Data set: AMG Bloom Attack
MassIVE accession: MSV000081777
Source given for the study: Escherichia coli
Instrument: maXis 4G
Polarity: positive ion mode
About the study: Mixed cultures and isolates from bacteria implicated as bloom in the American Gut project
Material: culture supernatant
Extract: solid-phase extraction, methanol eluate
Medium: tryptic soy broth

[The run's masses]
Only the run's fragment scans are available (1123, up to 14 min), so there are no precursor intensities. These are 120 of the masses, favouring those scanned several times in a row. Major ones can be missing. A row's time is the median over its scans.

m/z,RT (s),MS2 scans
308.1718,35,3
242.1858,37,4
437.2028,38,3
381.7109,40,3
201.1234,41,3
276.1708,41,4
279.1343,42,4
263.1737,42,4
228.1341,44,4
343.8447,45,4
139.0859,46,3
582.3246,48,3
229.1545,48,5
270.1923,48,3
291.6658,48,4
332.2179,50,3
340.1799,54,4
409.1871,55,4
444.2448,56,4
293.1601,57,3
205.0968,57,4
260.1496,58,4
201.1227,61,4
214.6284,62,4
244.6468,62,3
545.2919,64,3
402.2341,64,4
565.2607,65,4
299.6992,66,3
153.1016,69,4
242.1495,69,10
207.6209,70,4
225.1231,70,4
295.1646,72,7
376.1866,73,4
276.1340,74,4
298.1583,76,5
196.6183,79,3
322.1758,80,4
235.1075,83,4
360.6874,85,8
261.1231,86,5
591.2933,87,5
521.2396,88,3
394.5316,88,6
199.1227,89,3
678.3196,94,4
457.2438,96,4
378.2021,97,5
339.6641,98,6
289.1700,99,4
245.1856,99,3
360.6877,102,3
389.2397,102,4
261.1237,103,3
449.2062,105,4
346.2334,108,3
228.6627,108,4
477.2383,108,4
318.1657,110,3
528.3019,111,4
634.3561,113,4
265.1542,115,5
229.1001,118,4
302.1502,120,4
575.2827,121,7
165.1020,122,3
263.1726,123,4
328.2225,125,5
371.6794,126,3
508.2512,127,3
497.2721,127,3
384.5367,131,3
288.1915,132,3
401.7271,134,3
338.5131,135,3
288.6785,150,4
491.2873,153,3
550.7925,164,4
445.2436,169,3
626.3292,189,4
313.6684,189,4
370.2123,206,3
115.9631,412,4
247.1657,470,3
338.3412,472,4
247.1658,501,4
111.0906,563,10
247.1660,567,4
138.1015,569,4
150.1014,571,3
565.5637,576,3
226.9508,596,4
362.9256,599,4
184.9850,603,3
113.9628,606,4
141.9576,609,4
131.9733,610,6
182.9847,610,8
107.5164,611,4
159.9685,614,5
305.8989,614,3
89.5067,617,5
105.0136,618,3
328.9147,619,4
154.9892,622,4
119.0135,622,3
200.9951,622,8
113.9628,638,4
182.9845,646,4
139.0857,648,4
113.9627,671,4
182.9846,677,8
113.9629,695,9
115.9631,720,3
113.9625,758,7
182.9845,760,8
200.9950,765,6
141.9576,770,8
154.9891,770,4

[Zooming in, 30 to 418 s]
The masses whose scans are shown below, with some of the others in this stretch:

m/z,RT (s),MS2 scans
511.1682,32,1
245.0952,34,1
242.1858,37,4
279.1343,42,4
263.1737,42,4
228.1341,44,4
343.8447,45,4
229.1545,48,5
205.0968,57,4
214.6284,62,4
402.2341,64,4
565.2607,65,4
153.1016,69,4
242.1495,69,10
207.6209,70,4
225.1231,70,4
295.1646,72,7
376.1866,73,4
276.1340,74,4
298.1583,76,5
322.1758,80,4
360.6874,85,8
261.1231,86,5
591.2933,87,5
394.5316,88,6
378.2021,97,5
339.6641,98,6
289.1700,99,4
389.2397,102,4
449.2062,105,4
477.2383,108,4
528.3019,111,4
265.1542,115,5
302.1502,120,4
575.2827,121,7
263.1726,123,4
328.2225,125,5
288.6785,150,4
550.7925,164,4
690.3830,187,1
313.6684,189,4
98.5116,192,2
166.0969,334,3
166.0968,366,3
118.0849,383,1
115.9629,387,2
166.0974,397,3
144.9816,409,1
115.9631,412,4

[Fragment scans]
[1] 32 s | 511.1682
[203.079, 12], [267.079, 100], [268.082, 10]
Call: Tentative composition C20H32N4NaO6S2+. Likely class: Carboxylic acids and derivatives.

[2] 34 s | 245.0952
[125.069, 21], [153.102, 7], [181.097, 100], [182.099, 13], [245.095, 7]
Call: Tentatively Cyclo(L-Pro-OMet), C[S+]([O-])CCC1NC(=O)C2CCCN2C1=O or a related isomer (C10H16N2O3S, [M+H]+). Likely class: Carboxylic acids and derivatives.
Peaks:
125.069: C6H9N2O+ (C4H8O2S lost)
153.102: C8H13N2O+ (C2H4O2S lost)
181.097: C9H13N2O2+ (CH4OS lost)
245.095: C10H17N2O3S+ precursor

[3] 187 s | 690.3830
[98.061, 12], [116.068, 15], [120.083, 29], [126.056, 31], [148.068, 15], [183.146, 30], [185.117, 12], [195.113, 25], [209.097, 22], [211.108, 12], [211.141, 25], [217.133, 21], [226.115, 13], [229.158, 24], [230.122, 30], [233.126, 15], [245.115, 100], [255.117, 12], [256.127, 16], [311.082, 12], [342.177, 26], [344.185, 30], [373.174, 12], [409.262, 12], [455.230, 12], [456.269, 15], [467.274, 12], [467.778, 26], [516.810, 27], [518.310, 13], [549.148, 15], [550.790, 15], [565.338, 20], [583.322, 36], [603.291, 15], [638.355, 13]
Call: Small ions: 126.056 C6H8NO2+, 116.068 C5H10NO2+.

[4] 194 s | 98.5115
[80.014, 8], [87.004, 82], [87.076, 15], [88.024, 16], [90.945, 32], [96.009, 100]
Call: Unassigned.

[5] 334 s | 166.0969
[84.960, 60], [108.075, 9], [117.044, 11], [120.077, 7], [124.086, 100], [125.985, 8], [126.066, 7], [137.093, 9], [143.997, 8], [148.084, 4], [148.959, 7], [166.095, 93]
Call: Ion C8H12N3O+, likely [M+H]+ of C8H11N3O; structure open.
Peaks:
117.044: C7H5N2+
124.086: C6H10N3+ (C2H2O lost)
126.066: C5H8N3O+ (C3H4 lost)
166.095: C8H12N3O+ precursor

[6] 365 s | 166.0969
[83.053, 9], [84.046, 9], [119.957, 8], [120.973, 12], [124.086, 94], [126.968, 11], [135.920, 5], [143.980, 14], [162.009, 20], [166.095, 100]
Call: Ion C8H12N3O+, likely [M+H]+ of C8H11N3O; structure open. This scan alone may not settle the call.
Peaks:
84.046: C4H6NO+ (C4H6N2 lost)
124.086: C6H10N3+ (C2H2O lost)
166.095: C8H12N3O+ precursor

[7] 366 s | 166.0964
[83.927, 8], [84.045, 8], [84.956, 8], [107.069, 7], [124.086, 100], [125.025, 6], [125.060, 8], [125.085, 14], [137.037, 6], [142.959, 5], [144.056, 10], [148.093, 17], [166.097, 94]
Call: Ion C8H12N3O+, likely [M+H]+ of C8H11N3O; structure open. This scan alone may not settle the call.
Peaks:
84.045: C4H6NO+ (C4H6N2 lost)
124.086: C6H10N3+ (C2H2O lost)
166.097: C8H12N3O+ precursor

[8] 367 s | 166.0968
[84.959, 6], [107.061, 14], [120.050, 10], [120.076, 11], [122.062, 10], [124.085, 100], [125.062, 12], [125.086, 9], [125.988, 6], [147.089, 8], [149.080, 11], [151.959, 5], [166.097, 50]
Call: Ion C8H12N3O+, likely [M+H]+ of C8H11N3O; structure open. This scan alone may not settle the call.
Peaks:
107.061: C6H7N2+ (C2H5NO lost)
124.085: C6H10N3+ (C2H2O lost)
166.097: C8H12N3O+ precursor

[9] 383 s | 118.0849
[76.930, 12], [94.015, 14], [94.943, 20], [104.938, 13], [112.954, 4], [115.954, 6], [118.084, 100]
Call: Reads as inorganic or metal-containing ion. This scan alone may not settle the call.

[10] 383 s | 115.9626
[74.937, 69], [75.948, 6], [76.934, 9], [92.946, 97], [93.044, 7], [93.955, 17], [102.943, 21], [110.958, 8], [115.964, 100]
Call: Reads as inorganic or metal-containing ion. This scan alone may not settle the call.

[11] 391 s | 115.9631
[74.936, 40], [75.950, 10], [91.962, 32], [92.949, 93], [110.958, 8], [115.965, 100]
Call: Reads as inorganic or metal-containing ion.

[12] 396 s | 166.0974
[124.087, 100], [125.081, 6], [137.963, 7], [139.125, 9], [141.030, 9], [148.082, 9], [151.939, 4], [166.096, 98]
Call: Ion C8H12N3O+, likely [M+H]+ of C8H11N3O; structure open.
Candidates for C8H11N3O [M+H]+, with the chance of each:
CC(=O)Nc1ccc(C)c(N)n1 (in silico) 0.07
CC(=O)Nc1cc(C)cc(N)n1 (in silico) 0.04
CC(=O)Nc1nc(N)ccc1C (in silico) 0.03
none of these 0.86
Peaks:
124.087: C6H10N3+ (C2H2O lost)
166.096: C8H12N3O+ precursor

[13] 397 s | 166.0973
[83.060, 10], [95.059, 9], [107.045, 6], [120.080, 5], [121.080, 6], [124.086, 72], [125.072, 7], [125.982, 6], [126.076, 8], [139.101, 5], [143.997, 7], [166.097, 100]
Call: Ion C8H12N3O+, likely [M+H]+ of C8H11N3O; structure open.
Peaks:
83.060: C4H7N2+ (C4H5NO lost)
95.059: C5H7N2+ (C3H5NO lost)
124.086: C6H10N3+ (C2H2O lost)
125.072: C6H9N2O+ (C2H3N lost)
166.097: C8H12N3O+ precursor

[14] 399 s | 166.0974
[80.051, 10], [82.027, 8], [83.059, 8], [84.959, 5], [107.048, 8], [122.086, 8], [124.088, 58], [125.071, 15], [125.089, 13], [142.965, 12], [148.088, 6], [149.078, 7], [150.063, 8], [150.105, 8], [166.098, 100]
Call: Ion formula C8H12N3O+; adduct and structure open. This scan alone may not settle the call.

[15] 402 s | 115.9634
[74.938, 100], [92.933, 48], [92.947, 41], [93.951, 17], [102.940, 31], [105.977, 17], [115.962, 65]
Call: Reads as inorganic or metal-containing ion. This scan alone may not settle the call.

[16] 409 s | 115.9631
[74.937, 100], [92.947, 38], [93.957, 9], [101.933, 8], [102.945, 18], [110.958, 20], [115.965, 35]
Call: Reads as inorganic or metal-containing ion. This scan alone may not settle the call.

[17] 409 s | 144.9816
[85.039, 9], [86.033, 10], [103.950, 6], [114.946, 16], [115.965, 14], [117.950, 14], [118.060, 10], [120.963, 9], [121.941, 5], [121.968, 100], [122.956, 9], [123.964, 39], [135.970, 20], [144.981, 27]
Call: Tentative composition C5H2N2NaS+. This scan alone may not settle the call. Some main peaks are unassigned, so the spectrum may be mixed.

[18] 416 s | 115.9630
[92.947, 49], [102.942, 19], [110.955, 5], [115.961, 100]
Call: Reads as inorganic or metal-containing ion.

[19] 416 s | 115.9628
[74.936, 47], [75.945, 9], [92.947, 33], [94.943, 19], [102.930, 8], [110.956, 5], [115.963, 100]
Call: Reads as inorganic or metal-containing ion.

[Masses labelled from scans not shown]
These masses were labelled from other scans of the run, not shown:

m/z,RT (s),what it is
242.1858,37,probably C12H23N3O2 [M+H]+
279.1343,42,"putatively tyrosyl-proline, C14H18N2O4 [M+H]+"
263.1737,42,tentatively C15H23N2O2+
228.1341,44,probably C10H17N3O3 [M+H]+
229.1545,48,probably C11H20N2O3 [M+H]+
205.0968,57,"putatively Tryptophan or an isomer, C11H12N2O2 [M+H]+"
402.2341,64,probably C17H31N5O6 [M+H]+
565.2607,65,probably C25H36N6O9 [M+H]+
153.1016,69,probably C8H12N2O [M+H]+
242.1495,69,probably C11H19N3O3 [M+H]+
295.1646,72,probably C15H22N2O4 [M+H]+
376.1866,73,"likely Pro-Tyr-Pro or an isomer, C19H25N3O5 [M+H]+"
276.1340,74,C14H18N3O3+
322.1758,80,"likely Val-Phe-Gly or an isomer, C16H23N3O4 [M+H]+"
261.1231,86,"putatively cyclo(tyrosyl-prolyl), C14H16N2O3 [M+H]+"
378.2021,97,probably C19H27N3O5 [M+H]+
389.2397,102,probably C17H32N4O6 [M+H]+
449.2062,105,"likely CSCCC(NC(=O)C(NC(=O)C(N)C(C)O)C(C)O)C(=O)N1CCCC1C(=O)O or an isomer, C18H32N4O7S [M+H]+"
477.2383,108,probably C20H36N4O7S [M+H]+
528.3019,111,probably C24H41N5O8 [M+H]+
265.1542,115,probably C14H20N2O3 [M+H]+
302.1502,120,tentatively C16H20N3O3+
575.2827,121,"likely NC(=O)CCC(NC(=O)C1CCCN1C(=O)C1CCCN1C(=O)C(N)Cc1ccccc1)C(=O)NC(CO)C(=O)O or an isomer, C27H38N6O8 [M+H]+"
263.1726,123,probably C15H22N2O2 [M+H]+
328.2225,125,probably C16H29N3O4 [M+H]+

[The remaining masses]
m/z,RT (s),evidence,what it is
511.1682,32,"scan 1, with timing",probably [2M+Na]+ of the molecule that gives 245.0952 (tentatively Cyclo(L-Pro-OMet) or an isomer)
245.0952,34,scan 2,"tentatively Cyclo(L-Pro-OMet) or an isomer, C10H16N2O3S [M+H]+"
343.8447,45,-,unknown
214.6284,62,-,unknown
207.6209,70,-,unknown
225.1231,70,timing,probably [M+H-NH3]+ of the molecule that gives 242.1495 (C11H19N3O3)
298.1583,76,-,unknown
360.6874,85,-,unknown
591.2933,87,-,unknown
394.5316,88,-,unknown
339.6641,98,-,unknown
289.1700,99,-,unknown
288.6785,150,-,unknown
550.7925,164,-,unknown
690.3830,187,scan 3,unknown
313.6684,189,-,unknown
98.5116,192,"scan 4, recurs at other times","unknown (perhaps background, or a peak's tail)"
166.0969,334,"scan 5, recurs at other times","probably C8H11N3O [M+H]+ (perhaps background, or a peak's tail)"
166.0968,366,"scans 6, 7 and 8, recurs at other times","probably C8H11N3O [M+H]+ (perhaps background, or a peak's tail)"
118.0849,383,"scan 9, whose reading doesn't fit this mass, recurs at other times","unknown (perhaps background, or a peak's tail)"
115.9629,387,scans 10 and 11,probably an inorganic or metal-containing ion
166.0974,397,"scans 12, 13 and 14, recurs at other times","probably C8H11N3O [M+H]+ (perhaps background, or a peak's tail)"
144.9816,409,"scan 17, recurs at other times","tentatively C5H2N2NaS+ (the spectrum may be mixed) (perhaps background, or a peak's tail)"
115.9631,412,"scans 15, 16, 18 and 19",probably an inorganic or metal-containing ion

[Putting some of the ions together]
- At 34 s, 2 masses probably come from one molecule, tentatively Cyclo(L-Pro-OMet) or an isomer (C10H16N2O3S): 245.0952 [M+H]+ and 511.1682 [2M+Na]+.
- At 69 s, 2 masses probably come from one molecule, C11H19N3O3: 242.1495 [M+H]+ and 225.1231 [M+H-NH3]+.